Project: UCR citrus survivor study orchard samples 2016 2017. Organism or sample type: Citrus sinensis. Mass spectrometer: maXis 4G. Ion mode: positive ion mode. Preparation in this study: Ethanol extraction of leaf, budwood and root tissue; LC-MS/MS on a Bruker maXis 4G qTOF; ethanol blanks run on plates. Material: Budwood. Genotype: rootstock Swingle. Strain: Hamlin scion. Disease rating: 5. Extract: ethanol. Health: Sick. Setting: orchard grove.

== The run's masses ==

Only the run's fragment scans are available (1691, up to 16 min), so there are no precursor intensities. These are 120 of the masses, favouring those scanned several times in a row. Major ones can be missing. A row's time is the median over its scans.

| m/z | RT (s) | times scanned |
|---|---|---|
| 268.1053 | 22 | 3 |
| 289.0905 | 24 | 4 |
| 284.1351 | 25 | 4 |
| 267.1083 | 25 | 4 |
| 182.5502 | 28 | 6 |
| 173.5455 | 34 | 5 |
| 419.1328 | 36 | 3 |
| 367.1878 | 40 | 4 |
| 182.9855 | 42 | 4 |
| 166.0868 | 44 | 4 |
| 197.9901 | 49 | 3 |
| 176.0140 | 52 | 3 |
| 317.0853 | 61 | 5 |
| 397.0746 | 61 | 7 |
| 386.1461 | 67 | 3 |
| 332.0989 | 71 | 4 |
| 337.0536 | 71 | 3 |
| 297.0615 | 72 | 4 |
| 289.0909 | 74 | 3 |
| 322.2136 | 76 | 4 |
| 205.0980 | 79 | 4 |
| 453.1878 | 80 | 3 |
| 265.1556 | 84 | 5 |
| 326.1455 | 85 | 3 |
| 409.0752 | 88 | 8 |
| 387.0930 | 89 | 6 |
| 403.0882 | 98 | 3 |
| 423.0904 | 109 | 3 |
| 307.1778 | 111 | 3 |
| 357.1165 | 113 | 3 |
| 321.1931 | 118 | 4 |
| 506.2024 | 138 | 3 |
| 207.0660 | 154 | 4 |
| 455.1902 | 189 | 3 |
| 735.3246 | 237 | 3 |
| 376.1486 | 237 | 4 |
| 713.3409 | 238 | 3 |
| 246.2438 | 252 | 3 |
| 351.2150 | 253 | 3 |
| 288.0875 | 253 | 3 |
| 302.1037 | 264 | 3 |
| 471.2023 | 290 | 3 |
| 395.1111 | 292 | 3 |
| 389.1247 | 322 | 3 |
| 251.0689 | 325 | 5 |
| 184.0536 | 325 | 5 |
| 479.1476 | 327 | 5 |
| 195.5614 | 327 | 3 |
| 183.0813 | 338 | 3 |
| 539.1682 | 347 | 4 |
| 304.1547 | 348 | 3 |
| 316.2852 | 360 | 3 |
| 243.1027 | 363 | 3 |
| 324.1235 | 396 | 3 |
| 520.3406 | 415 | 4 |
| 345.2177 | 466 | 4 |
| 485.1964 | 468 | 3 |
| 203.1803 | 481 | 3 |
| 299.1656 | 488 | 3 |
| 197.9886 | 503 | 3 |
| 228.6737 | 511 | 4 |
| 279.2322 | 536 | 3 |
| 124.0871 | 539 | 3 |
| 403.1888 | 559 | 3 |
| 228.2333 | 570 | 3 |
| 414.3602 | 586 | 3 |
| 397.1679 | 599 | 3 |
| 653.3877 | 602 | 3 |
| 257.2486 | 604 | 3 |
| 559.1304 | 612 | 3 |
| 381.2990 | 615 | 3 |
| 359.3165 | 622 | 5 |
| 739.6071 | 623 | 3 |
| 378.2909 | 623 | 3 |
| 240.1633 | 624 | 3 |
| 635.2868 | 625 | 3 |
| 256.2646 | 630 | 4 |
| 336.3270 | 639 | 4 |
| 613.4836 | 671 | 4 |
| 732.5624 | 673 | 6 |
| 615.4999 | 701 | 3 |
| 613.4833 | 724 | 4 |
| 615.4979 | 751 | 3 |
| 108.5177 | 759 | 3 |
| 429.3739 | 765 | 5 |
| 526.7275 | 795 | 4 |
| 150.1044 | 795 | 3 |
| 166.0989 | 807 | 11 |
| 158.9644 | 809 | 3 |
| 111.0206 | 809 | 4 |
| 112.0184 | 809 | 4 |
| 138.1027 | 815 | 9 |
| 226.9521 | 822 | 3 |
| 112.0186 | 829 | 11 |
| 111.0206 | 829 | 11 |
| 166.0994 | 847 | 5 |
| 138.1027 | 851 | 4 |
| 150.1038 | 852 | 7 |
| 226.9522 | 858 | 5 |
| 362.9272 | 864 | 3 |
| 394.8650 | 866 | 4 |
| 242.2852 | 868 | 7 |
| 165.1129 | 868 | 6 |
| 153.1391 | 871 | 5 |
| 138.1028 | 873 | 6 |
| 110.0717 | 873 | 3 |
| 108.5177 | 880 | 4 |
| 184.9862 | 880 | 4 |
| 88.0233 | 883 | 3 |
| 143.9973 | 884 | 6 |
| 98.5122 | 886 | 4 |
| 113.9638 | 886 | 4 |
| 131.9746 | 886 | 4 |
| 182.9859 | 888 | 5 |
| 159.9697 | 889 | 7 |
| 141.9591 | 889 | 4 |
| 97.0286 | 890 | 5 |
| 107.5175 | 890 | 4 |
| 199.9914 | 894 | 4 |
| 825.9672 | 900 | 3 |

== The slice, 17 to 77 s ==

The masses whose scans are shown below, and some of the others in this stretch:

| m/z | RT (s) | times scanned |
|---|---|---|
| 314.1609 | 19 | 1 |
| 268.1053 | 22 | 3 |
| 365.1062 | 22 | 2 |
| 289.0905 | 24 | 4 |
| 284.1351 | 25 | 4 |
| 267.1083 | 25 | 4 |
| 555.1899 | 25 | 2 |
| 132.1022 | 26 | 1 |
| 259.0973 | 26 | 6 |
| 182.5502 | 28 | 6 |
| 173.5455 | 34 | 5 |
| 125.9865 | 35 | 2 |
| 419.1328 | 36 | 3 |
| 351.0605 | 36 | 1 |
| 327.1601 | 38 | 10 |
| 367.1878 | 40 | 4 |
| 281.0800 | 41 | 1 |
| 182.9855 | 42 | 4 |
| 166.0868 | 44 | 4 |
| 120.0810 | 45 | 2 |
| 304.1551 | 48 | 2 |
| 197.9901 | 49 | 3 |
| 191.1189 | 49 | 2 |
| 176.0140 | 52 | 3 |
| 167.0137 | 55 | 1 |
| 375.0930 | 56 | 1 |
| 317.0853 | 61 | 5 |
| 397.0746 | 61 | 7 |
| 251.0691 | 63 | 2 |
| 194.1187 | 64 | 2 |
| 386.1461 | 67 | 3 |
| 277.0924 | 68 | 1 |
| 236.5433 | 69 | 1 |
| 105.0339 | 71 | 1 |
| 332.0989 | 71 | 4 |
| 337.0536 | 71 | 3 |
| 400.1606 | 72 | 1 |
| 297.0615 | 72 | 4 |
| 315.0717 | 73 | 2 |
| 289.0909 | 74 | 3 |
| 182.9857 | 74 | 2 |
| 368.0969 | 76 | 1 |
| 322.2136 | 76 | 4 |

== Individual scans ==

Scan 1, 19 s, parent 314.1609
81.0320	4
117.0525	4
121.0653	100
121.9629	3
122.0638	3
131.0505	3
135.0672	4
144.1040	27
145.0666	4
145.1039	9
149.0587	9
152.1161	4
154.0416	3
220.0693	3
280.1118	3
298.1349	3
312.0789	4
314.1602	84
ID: Best ion formula, uncertain: C15H24NO6+. This scan alone may not settle the call.
Peak formulas, by exact mass: 314.1602: precursor; 121.0653: C8H9O+ (C7H15NO5 lost)

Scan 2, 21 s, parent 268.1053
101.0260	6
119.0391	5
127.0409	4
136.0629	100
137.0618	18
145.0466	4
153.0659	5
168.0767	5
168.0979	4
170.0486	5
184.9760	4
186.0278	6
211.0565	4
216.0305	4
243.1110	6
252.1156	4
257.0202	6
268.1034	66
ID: [M+H]+ of C10H13N5O4; a weak lead is Adenosine, Nc1ncnc2c1ncn2C1OC(CO)C(O)C1O or something close to it. Class: Purine nucleosides.
Chance of each structure for C10H13N5O4 [M+H]+: Adenosine, Nc1ncnc2c1ncn2C1OC(CO)C(O)C1O 21%; none of these 79%
Peak formulas, by exact mass: 268.1034: precursor; 168.0767: C7H10N3O2+ (C3H4N2O2 lost); 153.0659: C7H9N2O2+ (C3H5N3O2 lost); 136.0629: C5H6N5+ (C5H8O4 lost); 127.0409: C6H7O3+ (C4H7N5O lost)

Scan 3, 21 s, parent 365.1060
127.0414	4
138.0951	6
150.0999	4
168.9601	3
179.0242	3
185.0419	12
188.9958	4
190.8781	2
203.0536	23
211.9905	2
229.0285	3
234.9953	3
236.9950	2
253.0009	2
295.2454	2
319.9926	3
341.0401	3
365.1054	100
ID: Best ion formula, uncertain: C12H22NaO11+. This scan alone may not settle the call.

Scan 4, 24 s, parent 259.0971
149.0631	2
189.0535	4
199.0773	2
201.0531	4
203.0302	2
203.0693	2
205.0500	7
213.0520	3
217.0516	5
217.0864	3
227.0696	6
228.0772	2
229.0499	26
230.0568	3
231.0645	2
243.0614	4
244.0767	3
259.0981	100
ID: Likely formula C15H14O4 ([M+H]+, ion C15H15O4+).
Chance of each structure for C15H14O4 [M+H]+: Xanthoxyletin, COc1c2c(cc3oc(=O)ccc13)OC(C)(C)C=C2 24%; 5-Methoxyseselin, COc1cc2c(c3oc(=O)ccc13)C=CC(C)(C)O2 7%; none of these 69%
Peak formulas, by exact mass: 259.0981: precursor; 231.0645: C13H11O4+ (C2H4 lost); 229.0499: C13H9O4+ (C2H6 lost); 227.0696: C14H11O3+ (CH4O lost); 217.0864: C13H13O3+ (C2H2O lost); 217.0516: C12H9O4+ (C3H6 lost); 205.0500: C11H9O4+ (C4H6 lost); 203.0693: C12H11O3+ (C3H4O lost); 199.0773: C13H11O2+ (C2H4O2 lost)

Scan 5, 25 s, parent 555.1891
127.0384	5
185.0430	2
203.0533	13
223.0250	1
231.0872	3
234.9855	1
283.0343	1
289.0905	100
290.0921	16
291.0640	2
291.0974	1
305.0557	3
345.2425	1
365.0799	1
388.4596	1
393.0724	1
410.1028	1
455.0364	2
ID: Best ion formula, uncertain: C20H36NaO16+.
Peak formulas, by exact mass: 203.0533: C6H12NaO6+

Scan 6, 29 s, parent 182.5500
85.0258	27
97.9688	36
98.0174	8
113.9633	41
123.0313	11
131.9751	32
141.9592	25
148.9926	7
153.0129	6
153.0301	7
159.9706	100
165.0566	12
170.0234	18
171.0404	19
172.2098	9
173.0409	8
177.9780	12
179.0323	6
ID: Reads as inorganic or metal-containing ion.

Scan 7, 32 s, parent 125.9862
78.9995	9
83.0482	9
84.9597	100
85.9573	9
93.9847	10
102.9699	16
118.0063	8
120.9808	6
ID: Reads as calcium adduct ion (CaC3H4NO2+).

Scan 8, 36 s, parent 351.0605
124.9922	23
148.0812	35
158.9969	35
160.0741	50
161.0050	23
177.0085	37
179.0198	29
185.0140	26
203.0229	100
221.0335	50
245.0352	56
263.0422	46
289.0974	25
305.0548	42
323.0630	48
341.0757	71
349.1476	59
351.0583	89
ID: Precursor loses CH2O2 to 305.0548.

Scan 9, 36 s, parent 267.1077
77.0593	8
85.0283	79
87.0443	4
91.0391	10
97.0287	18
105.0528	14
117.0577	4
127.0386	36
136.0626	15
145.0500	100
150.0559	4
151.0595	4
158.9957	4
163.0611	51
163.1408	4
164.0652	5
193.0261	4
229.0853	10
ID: Best ion formula, uncertain: C10H19O8+.
Peak formulas, by exact mass: 163.0611: C6H11O5+ (C4H8O3 lost); 145.0500: C6H9O4+ (C4H10O4 lost); 127.0386: C6H7O3+; 97.0287: C5H5O2+; 91.0391: C3H7O3+ (C7H12O5 lost); 85.0283: C4H5O2+ (C6H14O6 lost); 77.0593: C3H9O2+ (C7H10O6 lost)

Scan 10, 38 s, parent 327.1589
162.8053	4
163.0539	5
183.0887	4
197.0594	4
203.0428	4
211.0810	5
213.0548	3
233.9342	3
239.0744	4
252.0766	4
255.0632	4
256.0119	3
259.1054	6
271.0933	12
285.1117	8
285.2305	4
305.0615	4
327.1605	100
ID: Best ion formula, uncertain: C20H23O4+.

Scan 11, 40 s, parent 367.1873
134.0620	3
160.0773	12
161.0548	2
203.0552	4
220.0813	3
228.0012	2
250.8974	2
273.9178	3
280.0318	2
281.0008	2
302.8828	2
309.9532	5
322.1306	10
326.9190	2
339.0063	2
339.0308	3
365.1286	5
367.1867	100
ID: Composition C18H27N2O6+; not identified further. This scan alone may not settle the call.

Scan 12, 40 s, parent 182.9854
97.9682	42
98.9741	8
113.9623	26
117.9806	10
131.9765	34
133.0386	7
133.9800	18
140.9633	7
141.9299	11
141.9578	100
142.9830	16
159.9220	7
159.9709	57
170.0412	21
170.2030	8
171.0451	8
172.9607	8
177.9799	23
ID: Reads as inorganic or metal-containing ion.

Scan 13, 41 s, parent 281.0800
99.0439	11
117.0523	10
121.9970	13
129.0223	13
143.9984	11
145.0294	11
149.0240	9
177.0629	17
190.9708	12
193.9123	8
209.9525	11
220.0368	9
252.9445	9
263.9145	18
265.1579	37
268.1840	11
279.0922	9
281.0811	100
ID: Composition C15H14NaO4+; not identified further. Another ion of the same compound would help confirm this.

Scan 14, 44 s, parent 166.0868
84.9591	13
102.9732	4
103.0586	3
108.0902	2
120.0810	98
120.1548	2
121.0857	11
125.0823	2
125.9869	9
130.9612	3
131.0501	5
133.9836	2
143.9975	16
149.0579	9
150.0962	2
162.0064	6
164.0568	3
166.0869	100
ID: Likely Phenylalanine, NC(Cc1ccccc1)C(=O)O (C9H11NO2, [M+H]+). Class: Carboxylic acids and derivatives. This scan alone may not settle the call.
Chance of each structure for C9H11NO2 [M+H]+: Phenylalanine, NC(Cc1ccccc1)C(=O)O 90%; none of these 10%
Peak formulas, by exact mass: 166.0869: precursor; 131.0501: C9H7O+ (H2O + NH3 lost); 120.0810: C8H10N+ phenylalanine immonium

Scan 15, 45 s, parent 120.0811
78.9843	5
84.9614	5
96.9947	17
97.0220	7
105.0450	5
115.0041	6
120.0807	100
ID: Composition C8H10N+; not identified further. This scan alone may not settle the call.

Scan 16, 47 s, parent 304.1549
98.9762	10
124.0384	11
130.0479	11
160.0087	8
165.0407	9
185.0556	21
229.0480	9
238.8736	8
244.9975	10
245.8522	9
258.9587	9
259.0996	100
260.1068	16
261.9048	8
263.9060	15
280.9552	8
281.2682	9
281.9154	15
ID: Best ion formula, uncertain: C17H22NO4+.
Peak formulas, by exact mass: 259.0996: C15H15O4+ (C2H7N lost); 124.0384: C6H6NO2+ (C11H16O2 lost)

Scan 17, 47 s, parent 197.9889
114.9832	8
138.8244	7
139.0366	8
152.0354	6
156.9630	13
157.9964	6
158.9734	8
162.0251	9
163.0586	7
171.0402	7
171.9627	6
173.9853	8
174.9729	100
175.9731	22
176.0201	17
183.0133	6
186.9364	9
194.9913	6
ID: Reads as inorganic or metal-containing ion. This scan alone may not settle the call.

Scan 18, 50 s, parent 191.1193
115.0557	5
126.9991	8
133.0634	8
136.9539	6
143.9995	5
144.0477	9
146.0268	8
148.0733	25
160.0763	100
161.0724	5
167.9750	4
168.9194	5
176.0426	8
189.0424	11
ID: Likely formula C11H14N2O ([M+H]+, ion C11H15N2O+). Class: Indoles and derivatives. This scan alone may not settle the call.
Chance of each structure for C11H14N2O [M+H]+: N-Methylserotonin, CNCCc1c[nH]c2ccc(O)cc12 22%; Norpsilocin, CNCCc1c[nH]c2cccc(O)c12 6%; alline, CN1CCC2(O)c3ccccc3NC12 4%; none of these 68%
Peak formulas, by exact mass: 161.0724: C9H9N2O+ (C2H6 lost); 160.0763: C10H10NO+ (CH5N lost); 115.0557: C9H7+ (C2H8N2O lost)

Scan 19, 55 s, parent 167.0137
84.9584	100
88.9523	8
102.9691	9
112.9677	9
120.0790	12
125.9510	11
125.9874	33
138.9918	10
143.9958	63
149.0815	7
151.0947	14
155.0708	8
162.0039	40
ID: Reads as manganese adduct ion (MnC6H10NO+).

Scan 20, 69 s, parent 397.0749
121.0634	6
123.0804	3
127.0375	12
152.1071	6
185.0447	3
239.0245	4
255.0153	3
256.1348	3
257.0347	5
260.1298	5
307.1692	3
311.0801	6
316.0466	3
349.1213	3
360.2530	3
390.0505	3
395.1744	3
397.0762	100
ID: Best ion formula, uncertain: C15H18NaO11+. Another ion of the same compound would help confirm this.

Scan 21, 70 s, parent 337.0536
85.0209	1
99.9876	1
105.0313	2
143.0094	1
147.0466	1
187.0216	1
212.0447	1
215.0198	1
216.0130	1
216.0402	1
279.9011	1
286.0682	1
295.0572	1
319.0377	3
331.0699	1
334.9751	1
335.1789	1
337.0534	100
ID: Composition C13H14NaO9+; not identified further. Another ion of the same compound would help confirm this.

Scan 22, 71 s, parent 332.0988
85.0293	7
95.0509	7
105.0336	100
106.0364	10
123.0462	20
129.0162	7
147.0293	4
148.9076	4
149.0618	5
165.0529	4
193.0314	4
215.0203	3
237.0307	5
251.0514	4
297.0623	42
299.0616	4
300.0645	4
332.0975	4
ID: Likely formula C13H14O9 ([M+NH4]+, ion C13H18NO9+). This scan alone may not settle the call.
Chance of each structure for C13H14O9 [M+NH4]+: 2-benzoyloxy-3,4,5-trihydroxyhexanedioic acid, O=C(OC(C(=O)O)C(O)C(O)C(O)C(=O)O)c1ccccc1 45%; none of these 55%
Peak formulas, by exact mass: 332.0975: precursor; 297.0623: C13H13O8+ (H2O + NH3 lost); 147.0293: C5H7O5+ (C8H11NO4 lost); 105.0336: C7H5O+; 95.0509: C6H7O+; 85.0293: C4H5O2+

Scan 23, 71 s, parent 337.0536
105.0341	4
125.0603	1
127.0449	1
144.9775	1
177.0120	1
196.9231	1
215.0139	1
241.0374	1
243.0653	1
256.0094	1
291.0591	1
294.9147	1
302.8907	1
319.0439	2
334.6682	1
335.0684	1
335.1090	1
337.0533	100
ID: Appears at about the same time as scan 22, and together they fit one molecule, C13H14O9, as [M+NH4]+ there and [M+Na]+ here. The ion is then C13H14NaO9+.

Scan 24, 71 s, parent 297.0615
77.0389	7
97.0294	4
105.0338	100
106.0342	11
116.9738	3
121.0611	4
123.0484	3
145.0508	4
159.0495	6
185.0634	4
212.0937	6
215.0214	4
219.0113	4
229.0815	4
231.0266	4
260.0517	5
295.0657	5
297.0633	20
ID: Elutes with scan 22, and the two masses fit one molecule, C13H14O9, as [M+NH4]+ there and [M+H-H2O]+ here. That would make the ion C13H13O8+.
Peak formulas, by exact mass: 297.0633: precursor; 145.0508: C6H9O4+ (C7H4O4 lost); 105.0338: C7H5O+ (C6H8O7 lost); 77.0389: C6H5+

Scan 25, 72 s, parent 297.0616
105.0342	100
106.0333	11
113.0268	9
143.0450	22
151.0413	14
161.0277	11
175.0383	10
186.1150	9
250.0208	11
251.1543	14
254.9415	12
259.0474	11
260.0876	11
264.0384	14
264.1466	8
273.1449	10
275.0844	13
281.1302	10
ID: Comes out with scan 22, and the two masses fit one molecule, C13H14O9, as [M+NH4]+ there and [M+H-H2O]+ here. So this ion is probably C13H13O8+.

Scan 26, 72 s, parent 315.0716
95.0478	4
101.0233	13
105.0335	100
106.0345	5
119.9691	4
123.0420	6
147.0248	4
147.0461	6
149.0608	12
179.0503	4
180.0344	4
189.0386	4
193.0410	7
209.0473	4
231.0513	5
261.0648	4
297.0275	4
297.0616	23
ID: Elutes with scan 22, and the two masses fit one molecule, C13H14O9, as [M+NH4]+ there and [M+H]+ here. Tentatively 2-benzoyloxy-3,4,5-trihydroxyhexanedioic acid, O=C(OC(C(=O)O)C(O)C(O)C(O)C(=O)O)c1ccccc1 (C13H14O9, [M+H]+).
Chance of each structure for C13H14O9 [M+H]+: 2-benzoyloxy-3,4,5-trihydroxyhexanedioic acid, O=C(OC(C(=O)O)C(O)C(O)C(O)C(=O)O)c1ccccc1 59%; none of these 41%
Peak formulas, by exact mass: 297.0616: C13H13O8+ (H2O lost); 231.0513: C9H11O7+ (C4H4O2 lost); 189.0386: C7H9O6+ (C6H6O3 lost); 149.0608: C9H9O2+ (C4H6O7 lost); 105.0335: C7H5O+; 101.0233: C4H5O3+

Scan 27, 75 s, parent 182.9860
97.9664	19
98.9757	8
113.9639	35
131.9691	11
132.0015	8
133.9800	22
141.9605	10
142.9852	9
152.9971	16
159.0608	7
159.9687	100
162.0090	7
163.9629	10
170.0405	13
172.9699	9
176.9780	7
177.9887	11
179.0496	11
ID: Reads as inorganic or metal-containing ion. This scan alone may not settle the call.

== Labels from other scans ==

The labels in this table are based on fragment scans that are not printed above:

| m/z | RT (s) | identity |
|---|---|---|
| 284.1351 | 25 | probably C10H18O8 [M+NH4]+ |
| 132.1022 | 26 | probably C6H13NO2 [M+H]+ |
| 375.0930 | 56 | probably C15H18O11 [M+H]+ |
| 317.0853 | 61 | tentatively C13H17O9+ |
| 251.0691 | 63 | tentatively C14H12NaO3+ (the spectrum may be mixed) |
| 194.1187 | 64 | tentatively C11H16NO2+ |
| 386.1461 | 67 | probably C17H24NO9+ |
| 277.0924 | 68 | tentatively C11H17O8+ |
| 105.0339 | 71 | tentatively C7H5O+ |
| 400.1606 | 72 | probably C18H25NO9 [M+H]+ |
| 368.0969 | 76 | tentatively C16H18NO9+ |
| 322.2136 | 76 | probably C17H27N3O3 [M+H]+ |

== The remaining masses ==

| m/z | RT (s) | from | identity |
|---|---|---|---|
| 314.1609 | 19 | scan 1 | tentatively C15H24NO6+ |
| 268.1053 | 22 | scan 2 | tentatively Adenosine or an isomer, C10H13N5O4 [M+H]+ |
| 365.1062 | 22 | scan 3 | tentatively C12H22NaO11+ |
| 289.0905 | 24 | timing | probably [M+Na]+ of the molecule that gives 284.1351 (C10H18O8) |
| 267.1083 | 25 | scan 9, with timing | probably [M+H]+ of the molecule that gives 284.1351 (C10H18O8) |
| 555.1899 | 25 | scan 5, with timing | probably [2M+Na]+ of the molecule that gives 284.1351 (C10H18O8) |
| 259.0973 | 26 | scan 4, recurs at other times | probably C15H14O4 [M+H]+ (perhaps background, or a peak's tail) |
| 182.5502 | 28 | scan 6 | probably an inorganic or metal-containing ion |
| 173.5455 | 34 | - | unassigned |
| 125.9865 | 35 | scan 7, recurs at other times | probably a calcium adduct ion (perhaps background, or a peak's tail) |
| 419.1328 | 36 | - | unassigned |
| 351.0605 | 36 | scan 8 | unassigned |
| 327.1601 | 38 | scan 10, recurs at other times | tentatively C20H23O4+ (perhaps background, or a peak's tail) |
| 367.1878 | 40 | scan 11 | probably C18H27N2O6+ |
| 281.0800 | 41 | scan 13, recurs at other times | probably C15H14NaO4+ (perhaps background, or a peak's tail) |
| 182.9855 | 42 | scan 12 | probably an inorganic or metal-containing ion |
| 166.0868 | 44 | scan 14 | likely Phenylalanine, C9H11NO2 [M+H]+ |
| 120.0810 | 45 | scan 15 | probably C8H10N+ |
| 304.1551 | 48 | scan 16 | tentatively C17H22NO4+ |
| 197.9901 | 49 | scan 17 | probably an inorganic or metal-containing ion |
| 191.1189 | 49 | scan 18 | probably C11H14N2O [M+H]+ |
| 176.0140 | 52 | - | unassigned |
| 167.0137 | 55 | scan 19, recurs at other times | probably a manganese adduct ion (perhaps background, or a peak's tail) |
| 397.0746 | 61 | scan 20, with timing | probably [M+Na]+ of the molecule that gives 375.0930 (C15H18O11) |
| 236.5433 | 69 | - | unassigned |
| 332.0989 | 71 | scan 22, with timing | probably [M+NH4]+ of the molecule that gives 315.0717 (C13H14O9) |
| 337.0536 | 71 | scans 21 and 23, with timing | probably [M+Na]+ of the molecule that gives 315.0717 (C13H14O9) |
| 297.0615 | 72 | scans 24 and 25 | tentatively C13H13O8+ |
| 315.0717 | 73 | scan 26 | tentatively 2-benzoyloxy-3,4,5-trihydroxyhexanedioic acid, C13H14O9 [M+H]+ |
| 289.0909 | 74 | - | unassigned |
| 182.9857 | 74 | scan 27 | probably an inorganic or metal-containing ion |

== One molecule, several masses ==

- At 25 s, 4 masses probably come from one molecule, C10H18O8: 284.1351 [M+NH4]+, 267.1083 [M+H]+, 289.0905 [M+Na]+ and 555.1899 [2M+Na]+.
- At 56 s, 2 masses probably come from one molecule, C15H18O11: 375.0930 [M+H]+ and 397.0746 [M+Na]+.
- At 73 s, 3 masses probably come from one molecule, tentatively 2-benzoyloxy-3,4,5-trihydroxyhexanedioic acid (C13H14O9): 315.0717 [M+H]+, 337.0536 [M+Na]+ and 332.0989 [M+NH4]+.